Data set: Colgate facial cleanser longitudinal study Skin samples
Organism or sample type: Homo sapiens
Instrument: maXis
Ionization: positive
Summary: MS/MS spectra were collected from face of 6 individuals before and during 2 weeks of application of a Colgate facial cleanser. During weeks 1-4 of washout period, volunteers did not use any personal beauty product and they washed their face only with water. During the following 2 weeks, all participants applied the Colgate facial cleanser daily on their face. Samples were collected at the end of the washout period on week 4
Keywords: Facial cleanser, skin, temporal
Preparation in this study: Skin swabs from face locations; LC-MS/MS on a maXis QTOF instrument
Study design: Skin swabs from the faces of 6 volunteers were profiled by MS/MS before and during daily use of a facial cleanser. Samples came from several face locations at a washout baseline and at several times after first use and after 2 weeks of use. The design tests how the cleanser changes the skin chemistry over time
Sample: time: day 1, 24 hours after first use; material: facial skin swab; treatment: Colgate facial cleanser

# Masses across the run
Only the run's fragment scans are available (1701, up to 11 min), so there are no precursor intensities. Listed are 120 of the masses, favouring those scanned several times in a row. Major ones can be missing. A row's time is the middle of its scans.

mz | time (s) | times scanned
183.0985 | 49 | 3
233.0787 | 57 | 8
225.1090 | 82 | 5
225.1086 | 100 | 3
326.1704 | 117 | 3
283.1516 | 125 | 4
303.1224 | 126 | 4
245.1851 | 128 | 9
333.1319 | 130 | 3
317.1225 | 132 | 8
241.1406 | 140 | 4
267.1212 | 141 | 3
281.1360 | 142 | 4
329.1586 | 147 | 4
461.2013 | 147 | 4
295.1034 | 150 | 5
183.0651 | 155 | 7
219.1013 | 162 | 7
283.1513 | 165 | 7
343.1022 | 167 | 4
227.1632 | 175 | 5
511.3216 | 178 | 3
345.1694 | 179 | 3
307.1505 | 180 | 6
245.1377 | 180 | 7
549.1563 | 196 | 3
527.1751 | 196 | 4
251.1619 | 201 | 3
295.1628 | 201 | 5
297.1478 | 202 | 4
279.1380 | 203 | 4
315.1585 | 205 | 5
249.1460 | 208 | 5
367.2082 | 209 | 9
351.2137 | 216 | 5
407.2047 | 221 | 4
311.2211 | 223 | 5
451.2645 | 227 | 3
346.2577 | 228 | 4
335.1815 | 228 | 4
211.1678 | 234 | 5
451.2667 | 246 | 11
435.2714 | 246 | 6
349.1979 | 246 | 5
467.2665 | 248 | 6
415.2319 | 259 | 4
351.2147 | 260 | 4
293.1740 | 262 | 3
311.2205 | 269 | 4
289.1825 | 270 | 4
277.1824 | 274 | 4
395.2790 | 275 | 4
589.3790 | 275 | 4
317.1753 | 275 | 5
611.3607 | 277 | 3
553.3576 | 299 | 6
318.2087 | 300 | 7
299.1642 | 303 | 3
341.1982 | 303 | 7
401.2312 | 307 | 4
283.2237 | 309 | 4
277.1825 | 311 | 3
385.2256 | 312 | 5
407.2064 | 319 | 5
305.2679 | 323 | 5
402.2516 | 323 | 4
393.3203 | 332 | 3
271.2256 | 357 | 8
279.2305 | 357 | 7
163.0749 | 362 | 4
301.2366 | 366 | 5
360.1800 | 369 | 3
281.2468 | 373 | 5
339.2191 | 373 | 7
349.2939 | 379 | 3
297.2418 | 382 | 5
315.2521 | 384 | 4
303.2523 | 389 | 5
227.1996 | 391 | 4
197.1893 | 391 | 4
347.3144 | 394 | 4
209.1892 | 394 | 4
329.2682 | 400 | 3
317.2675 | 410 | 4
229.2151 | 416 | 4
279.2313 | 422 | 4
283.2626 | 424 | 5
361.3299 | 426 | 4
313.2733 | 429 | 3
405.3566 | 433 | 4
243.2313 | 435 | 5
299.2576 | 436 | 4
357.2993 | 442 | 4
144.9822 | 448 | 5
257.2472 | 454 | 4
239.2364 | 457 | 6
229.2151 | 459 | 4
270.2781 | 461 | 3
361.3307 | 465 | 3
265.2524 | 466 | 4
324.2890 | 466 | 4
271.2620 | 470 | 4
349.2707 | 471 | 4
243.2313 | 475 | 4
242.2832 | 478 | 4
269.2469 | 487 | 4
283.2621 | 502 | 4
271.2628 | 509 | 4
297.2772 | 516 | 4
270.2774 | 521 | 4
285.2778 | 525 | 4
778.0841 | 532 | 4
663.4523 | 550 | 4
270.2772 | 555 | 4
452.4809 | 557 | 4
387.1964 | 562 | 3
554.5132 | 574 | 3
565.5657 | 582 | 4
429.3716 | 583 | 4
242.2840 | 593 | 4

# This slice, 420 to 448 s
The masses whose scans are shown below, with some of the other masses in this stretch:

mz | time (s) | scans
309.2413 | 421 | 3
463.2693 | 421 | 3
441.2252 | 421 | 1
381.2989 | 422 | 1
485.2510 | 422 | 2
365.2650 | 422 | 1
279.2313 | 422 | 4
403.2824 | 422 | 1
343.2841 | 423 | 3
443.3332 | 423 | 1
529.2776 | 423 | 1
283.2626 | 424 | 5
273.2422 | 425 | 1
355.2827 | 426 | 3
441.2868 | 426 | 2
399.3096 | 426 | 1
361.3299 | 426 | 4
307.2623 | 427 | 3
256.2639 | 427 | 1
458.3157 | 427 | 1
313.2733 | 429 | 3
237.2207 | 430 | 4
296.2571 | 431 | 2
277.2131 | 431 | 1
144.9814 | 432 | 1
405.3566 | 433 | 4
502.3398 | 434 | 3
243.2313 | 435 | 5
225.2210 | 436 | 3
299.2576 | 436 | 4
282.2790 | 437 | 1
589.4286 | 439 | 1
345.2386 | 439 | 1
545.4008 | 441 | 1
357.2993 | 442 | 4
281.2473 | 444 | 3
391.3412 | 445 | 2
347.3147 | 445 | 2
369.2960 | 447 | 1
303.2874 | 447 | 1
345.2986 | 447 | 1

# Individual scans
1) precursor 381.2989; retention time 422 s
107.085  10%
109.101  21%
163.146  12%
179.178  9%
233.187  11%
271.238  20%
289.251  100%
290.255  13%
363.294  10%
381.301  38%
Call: The ion is C23H41O4+.
Assigned peaks: 107.085 C8H11+; 109.101 C8H13+; 179.178 C13H23+; 289.251 C20H33O+ (loss of C3H8O3); 381.301 C23H41O4+ precursor

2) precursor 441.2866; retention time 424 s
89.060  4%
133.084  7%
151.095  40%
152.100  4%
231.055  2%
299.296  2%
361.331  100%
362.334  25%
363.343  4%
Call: Tentatively 2-[2-(2-pentadecoxyethoxy)ethoxy]ethyl hydrogen sulfate, CCCCCCCCCCCCCCCOCCOCCOCCOS(=O)(=O)O or a related isomer (C21H44O7S, [M+H]+).
Assigned peaks: 133.084 C6H13O3+; 151.095 C6H15O4+; 361.331 C21H45O4+ (loss of SO3)

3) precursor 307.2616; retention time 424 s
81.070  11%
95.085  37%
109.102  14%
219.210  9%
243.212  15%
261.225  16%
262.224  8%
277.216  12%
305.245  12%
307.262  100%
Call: The ion is C20H35O2+. This scan alone may not settle the call.

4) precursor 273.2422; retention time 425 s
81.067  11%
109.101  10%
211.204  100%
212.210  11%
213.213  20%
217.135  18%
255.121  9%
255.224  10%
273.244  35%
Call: Ion formula probably C16H33O3+.
Candidates for C16H32O3 [M+H]+, with the chance of each: 2-hydroxybutyl dodecanoate, CCCCCCCCCCCC(=O)OCC(O)CC: 11%; something else: 89%
Assigned peaks: 109.101 C8H13+; 211.204 C14H27O+ (loss of C2H6O2); 273.244 C16H33O3+ precursor

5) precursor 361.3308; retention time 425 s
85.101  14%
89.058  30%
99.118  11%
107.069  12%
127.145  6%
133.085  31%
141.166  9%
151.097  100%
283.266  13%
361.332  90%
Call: The ion is C21H45O4+. This scan alone may not settle the call.

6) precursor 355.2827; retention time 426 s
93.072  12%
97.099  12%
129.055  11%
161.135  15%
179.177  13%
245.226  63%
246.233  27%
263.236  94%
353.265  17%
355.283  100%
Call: The ion is C21H39O4+.
Assigned peaks: 129.055 C6H9O3+; 245.226 C18H29+; 263.236 C18H31O+ (loss of C3H8O3); 355.283 C21H39O4+ precursor

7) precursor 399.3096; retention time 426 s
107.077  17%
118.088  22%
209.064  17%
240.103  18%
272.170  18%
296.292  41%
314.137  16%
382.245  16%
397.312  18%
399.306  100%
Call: Ion formula probably C21H44NaO5+. This ion alone may not settle the call.

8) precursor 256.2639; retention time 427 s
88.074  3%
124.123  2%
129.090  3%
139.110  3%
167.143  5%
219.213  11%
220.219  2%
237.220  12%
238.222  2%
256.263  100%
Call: Ion formula probably C16H34NO+. This scan alone may not settle the call.

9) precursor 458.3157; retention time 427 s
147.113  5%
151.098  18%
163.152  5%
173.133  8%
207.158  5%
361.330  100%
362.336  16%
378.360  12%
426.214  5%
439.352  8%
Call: Comes out with scan 2, and together they fit one molecule, C21H44O7S, as [M+H]+ there and [M+NH4]+ here. Tentatively 2-[2-(2-pentadecoxyethoxy)ethoxy]ethyl hydrogen sulfate, CCCCCCCCCCCCCCCOCCOCCOCCOS(=O)(=O)O or a related isomer (C21H44O7S, [M+NH4]+). This scan alone may not settle the call.
Assigned peaks: 173.133 C13H17+; 207.158 C10H23O4+; 361.330 C21H45O4+ (loss of H3NO3S)

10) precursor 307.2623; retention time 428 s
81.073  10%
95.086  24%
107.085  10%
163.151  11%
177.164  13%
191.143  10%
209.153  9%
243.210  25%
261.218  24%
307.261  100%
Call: Tentatively the lipid FA 18:3 ethyl ester (C20H34O2, [M+H]+).

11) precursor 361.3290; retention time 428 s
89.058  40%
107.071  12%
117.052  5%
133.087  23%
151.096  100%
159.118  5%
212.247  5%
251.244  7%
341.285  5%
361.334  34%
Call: C21H45O4+; most likely C21H44O4 as [M+H]+. No structure assigned. This scan alone may not settle the call.
Candidates for C21H44O4 [M+H]+, with the chance of each: 2-[2-(2-pentadecoxyethoxy)ethoxy]ethanol, CCCCCCCCCCCCCCCOCCOCCOCCO: 36%; 1-[2-[2-(2-heptoxyethoxy)ethoxy]ethoxy]octane, CCCCCCCCOCCOCCOCCOCCCCCCC: 3%; 2-[2-[2-(2-methyltetradecan-3-yloxy)ethoxy]ethoxy]ethanol, CCCCCCCCCCCC(OCCOCCOCCO)C(C)C: 3%; something else: 58%
Assigned peaks: 151.096 C6H15O4+; 361.334 C21H45O4+ precursor

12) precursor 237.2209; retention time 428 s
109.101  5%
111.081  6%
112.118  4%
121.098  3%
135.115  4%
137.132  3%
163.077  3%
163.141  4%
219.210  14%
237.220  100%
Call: The ion is C16H29O+. Possibly formed in the source.
Assigned peaks: 109.101 C8H13+ (loss of C8H16O); 111.081 C7H11O+ (loss of C9H18); 137.132 C10H17+ (loss of C6H12O); 219.210 C16H27+ (loss of H2O); 237.220 C16H29O+ precursor

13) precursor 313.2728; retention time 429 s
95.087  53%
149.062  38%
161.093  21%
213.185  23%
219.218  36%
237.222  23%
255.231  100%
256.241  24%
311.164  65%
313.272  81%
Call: Ion formula probably C19H37O3+. Much of the strong signal is not assigned to this ion.

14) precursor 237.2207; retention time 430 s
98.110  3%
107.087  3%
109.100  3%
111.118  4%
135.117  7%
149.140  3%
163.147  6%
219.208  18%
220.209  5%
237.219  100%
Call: The ion is C16H29O+. Possibly formed in the source.
Assigned peaks: 107.087 C8H11+ (loss of C8H18O); 109.100 C8H13+ (loss of C8H16O); 111.118 C8H15+ (loss of C8H14O); 135.117 C10H15+ (loss of C6H14O); 163.147 C12H19+ (loss of C4H10O); 219.208 C16H27+ (loss of H2O); 237.219 C16H29O+ precursor

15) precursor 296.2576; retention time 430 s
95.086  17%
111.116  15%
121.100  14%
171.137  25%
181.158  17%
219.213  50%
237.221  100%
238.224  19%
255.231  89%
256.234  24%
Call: Ion formula probably C18H34NO2+. This scan alone may not settle the call.
Assigned peaks: 95.086 C7H11+; 111.116 C8H15+ (loss of C10H19NO2); 121.100 C9H13+ (loss of C9H21NO2); 171.137 C10H19O2+ (loss of C8H15N); 181.158 C12H21O+ (loss of C6H13NO); 237.221 C16H29O+ (loss of C2H5NO); 255.231 C16H31O2+ (loss of C2H3N)

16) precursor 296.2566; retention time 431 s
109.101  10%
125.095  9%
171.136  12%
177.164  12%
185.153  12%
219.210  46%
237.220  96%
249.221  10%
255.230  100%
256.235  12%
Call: Ion formula probably C18H34NO2+. This scan alone may not settle the call.
Assigned peaks: 109.101 C8H13+ (loss of C10H21NO2); 125.095 C8H13O+ (loss of C10H21NO); 171.136 C10H19O2+ (loss of C8H15N); 177.164 C13H21+ (loss of C5H13NO2); 185.153 C11H21O2+ (loss of C7H13N); 219.210 C16H27+ (loss of C2H7NO2); 237.220 C16H29O+ (loss of C2H5NO); 249.221 C17H29O+ (loss of CH5NO); 255.230 C16H31O2+ (loss of C2H3N)

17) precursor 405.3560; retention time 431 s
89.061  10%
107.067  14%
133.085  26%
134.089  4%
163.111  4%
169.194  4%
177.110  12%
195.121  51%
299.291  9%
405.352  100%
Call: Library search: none. Formula candidates: C23H49O5+, score 0.61. The first would be C23H48O5 as [M+H]+. Under C23H49O5+: assigned product ions: 195.121 C8H19O5+, 169.194 C12H25+, 163.111 C11H15O+.

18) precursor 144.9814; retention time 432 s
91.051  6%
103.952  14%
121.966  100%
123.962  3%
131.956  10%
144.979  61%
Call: Likely iron adduct ion: FeC3H7NO2+.

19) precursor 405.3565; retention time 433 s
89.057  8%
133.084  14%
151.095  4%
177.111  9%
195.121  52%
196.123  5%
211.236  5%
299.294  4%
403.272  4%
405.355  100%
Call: C23H49O5+; most likely C23H48O5 as [M+H]+. No structure assigned. This scan alone may not settle the call.
Candidates for C23H48O5 [M+H]+, with the chance of each: 2-[2-[2-(2-pentadecoxyethoxy)ethoxy]ethoxy]ethanol, CCCCCCCCCCCCCCCOCCOCCOCCOCCO: 37%; CC(C)CCCC(C)CCCC(C)CCOCCOCCOCCOCCO: 3%; something else: 60%
Assigned peaks: 151.095 C6H15O4+; 195.121 C8H19O5+; 299.294 C19H39O2+ (loss of C4H10O3); 405.355 C23H49O5+ precursor

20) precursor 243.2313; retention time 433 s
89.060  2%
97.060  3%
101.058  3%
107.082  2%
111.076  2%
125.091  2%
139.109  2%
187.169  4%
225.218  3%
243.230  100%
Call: The ion is C15H31O2+.

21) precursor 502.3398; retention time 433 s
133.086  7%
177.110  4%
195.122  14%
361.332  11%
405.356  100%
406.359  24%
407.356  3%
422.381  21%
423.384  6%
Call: Tentatively CCCCCCCCCCCCCCCOCCOCCOCCOCCOS(=O)(=O)O or a related isomer (C23H48O8S, [M+NH4]+).
Assigned peaks: 133.086 C6H13O3+; 195.122 C8H19O5+; 361.332 C21H45O4+ (loss of C2H7NO4S); 405.356 C23H49O5+ (loss of H3NO3S)

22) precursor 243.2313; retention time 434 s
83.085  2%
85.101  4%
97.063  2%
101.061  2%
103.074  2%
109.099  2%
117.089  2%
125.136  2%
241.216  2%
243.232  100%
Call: The ion is C15H31O2+. This scan alone may not settle the call.

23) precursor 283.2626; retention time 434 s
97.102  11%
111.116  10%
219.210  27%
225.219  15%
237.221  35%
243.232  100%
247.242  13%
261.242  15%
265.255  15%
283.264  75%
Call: The ion is C18H35O2+.
Assigned peaks: 97.102 C7H13+ (loss of C11H22O2); 111.116 C8H15+ (loss of C10H20O2); 219.210 C16H27+; 225.219 C15H29O+ (loss of C3H6O); 237.221 C16H29O+ (loss of C2H6O); 243.232 C15H31O2+ (loss of C3H4); 247.242 C18H31+ (loss of 2 H2O); 283.264 C18H35O2+ precursor

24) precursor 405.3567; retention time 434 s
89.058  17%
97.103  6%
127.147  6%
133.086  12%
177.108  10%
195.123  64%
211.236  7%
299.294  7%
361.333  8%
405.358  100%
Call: Tentatively 2-[2-[2-(2-pentadecoxyethoxy)ethoxy]ethoxy]ethanol, CCCCCCCCCCCCCCCOCCOCCOCCOCCO or a related isomer (C23H48O5, [M+H]+).
Assigned peaks: 127.147 C9H19+; 195.123 C8H19O5+; 299.294 C19H39O2+ (loss of C4H10O3); 361.333 C21H45O4+ (loss of C2H4O); 405.358 C23H49O5+ precursor

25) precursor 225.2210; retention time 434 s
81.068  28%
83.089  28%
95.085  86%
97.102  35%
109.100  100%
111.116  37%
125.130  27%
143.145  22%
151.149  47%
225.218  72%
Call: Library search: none. No confident formula. Small ions: 151.149 C11H19+, 111.116 C8H15+, 97.102 C7H13+, 95.085 C7H11+.

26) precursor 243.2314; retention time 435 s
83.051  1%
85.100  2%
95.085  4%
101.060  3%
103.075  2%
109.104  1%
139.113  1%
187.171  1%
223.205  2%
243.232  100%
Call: The ion is C15H31O2+. This scan alone may not settle the call.

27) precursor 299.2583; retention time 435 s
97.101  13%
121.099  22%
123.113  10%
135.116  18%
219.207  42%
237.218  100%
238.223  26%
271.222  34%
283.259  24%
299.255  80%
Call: The ion is C18H35O3+. This scan alone may not settle the call. Much of the strong signal is not assigned to this ion.

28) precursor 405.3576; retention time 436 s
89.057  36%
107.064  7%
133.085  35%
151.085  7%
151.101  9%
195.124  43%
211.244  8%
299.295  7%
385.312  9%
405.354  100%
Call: Ion formula probably C23H49O5+. This scan alone may not settle the call.

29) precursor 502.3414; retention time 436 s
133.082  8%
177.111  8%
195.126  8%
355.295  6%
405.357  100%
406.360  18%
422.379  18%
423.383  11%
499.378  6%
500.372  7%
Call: Tentatively CCCCCCCCCCCCCCCOCCOCCOCCOCCOS(=O)(=O)O or a related isomer (C23H48O8S, [M+NH4]+).
Assigned peaks: 177.111 C8H17O4+; 405.357 C23H49O5+ (loss of H3NO3S)

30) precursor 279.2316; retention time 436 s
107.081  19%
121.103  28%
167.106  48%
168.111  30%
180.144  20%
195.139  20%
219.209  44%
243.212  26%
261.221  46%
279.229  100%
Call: The ion is C18H31O2+.

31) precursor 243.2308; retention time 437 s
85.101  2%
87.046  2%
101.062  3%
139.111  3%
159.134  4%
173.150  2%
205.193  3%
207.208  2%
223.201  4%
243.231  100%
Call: C15H31O2+; most likely C15H30O2 as [M+H]+. No structure assigned.

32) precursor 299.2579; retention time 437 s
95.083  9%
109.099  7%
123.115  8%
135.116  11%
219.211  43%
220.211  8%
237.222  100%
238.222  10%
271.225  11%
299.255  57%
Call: The ion is C18H35O3+.
Assigned peaks: 135.116 C10H15+; 219.211 C16H27+; 237.222 C16H29O+ (loss of C2H6O2); 271.225 C16H31O3+ (loss of C2H4); 299.255 C18H35O3+ precursor

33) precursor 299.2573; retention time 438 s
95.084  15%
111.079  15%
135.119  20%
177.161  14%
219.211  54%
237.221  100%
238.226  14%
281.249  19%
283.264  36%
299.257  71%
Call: The ion is C18H35O3+.
Assigned peaks: 95.084 C7H11+; 219.211 C16H27+; 237.221 C16H29O+ (loss of C2H6O2); 281.249 C18H33O2+ (loss of H2O); 299.257 C18H35O3+ precursor

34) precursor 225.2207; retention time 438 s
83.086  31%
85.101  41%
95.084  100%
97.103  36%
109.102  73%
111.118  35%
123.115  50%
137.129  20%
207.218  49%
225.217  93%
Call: Elutes with scan 31, and together they fit one molecule, C15H30O2, as [M+H]+ there and [M+H-H2O]+ here. Without that clue: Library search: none. No confident formula. Small ions: 111.118 C8H15+, 85.101 C6H13+, 83.086 C6H11+.

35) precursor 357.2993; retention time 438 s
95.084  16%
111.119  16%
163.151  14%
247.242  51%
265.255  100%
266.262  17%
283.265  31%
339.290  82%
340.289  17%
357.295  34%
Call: The ion is C21H41O4+.

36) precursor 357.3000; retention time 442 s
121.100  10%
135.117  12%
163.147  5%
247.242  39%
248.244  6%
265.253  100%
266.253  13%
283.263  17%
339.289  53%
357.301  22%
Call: MG 18:1, C21H40O4, [M+H]+ (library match). Double-bond position and branching are not determined.
Assigned peaks: 121.100 C9H13+; 135.117 C10H15+; 163.147 C12H19+; 247.242 C18H31+; 265.253 C18H33O+ (loss of C3H8O3); 283.263 C18H35O2+ (loss of C3H6O2); 339.289 C21H39O3+ (loss of H2O); 357.301 C21H41O4+ precursor

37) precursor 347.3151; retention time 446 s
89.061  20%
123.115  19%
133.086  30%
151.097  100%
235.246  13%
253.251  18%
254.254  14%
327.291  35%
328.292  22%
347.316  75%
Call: C20H43O4+; most likely C20H42O4 as [M+H]+. No structure assigned.
Candidates for C20H42O4 [M+H]+, with the chance of each: 2-[2-(2-tetradecoxyethoxy)ethoxy]ethanol, CCCCCCCCCCCCCCOCCOCCOCCO: 38%; 2-[2-(2-tetradecan-5-yloxyethoxy)ethoxy]ethanol, CCCCCCCCCC(CCCC)OCCOCCOCCO: 5%; 1-[2-[2-(2-hexoxyethoxy)ethoxy]ethoxy]octane, CCCCCCCCOCCOCCOCCOCCCCCC: 5%; 2-[2-(2-tetradecan-7-yloxyethoxy)ethoxy]ethanol, CCCCCCCC(CCCCCC)OCCOCCOCCO: 5%; something else: 47%
Assigned peaks: 123.115 C9H15+; 151.097 C6H15O4+ (loss of C14H28); 253.251 C17H33O+; 347.316 C20H43O4+ precursor

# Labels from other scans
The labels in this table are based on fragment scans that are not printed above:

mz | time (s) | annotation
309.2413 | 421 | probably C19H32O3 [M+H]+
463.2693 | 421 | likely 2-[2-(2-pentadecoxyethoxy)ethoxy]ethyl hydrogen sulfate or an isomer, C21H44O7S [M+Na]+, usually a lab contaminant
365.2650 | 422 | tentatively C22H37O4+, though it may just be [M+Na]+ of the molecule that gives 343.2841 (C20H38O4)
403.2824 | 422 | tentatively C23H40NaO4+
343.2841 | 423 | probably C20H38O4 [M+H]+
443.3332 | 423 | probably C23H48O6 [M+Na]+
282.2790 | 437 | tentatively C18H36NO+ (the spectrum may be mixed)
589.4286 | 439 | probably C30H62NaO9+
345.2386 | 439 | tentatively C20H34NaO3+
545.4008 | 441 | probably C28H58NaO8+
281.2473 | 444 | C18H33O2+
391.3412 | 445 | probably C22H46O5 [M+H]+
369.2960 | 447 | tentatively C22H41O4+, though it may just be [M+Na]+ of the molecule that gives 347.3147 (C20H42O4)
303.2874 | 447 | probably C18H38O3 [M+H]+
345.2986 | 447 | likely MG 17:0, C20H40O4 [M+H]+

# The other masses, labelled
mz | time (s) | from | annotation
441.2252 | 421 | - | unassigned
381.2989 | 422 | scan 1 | C23H41O4+
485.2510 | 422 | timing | probably [M+2Na-H]+ of the molecule that gives 463.2693 (C21H44O7S), usually a lab contaminant
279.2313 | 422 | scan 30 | probably C18H31O2+
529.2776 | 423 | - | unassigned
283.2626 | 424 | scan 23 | C18H35O2+
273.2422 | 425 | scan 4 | tentatively C16H33O3+
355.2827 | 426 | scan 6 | C21H39O4+
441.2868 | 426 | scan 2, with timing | probably [M+H]+ of the molecule that gives 463.2693 (C21H44O7S), usually a lab contaminant
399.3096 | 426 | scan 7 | tentatively C21H44NaO5+
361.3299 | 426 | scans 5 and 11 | probably C21H44O4 [M+H]+
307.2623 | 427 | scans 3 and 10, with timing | tentatively FA 18:3 ethyl ester, C20H34O2 [M+H]+, though it may just be [M+H-2H2O]+ of the molecule that gives 343.2841 (C20H38O4)
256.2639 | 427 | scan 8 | tentatively C16H34NO+
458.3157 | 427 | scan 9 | tentatively 2-[2-(2-pentadecoxyethoxy)ethoxy]ethyl hydrogen sulfate or an isomer, C21H44O7S [M+NH4]+, usually a lab contaminant
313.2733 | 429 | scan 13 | tentatively C19H37O3+ (the spectrum may be mixed)
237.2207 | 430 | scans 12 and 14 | C16H29O+
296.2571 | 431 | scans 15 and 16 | tentatively C18H34NO2+
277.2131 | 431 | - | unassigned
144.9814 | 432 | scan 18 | probably an iron adduct ion
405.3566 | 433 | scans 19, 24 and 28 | tentatively 2-[2-[2-(2-pentadecoxyethoxy)ethoxy]ethoxy]ethanol or an isomer, C23H48O5 [M+H]+, usually a lab contaminant
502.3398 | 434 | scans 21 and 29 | tentatively CCCCCCCCCCCCCCCOCCOCCOCCOCCOS(=O)(=O)O or an isomer, C23H48O8S [M+NH4]+, usually a lab contaminant
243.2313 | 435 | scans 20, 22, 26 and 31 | probably C15H30O2 [M+H]+
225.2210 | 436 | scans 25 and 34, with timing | probably [M+H-H2O]+ of the molecule that gives 243.2313 (C15H30O2)
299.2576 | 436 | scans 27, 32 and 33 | probably C18H35O3+ (the spectrum may be mixed)
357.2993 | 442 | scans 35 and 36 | putatively MG 18:1, C21H40O4 [M+H]+
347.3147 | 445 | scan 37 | probably C20H42O4 [M+H]+

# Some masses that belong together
- At 421 s, 3 masses probably come from one molecule, likely 2-[2-(2-pentadecoxyethoxy)ethoxy]ethyl hydrogen sulfate or an isomer (C21H44O7S), usually a lab contaminant: 463.2693 [M+Na]+, 441.2868 [M+H]+ and 485.2510 [M+2Na-H]+.
- At 435 s, 2 masses probably come from one molecule, C15H30O2: 243.2313 [M+H]+ and 225.2210 [M+H-H2O]+.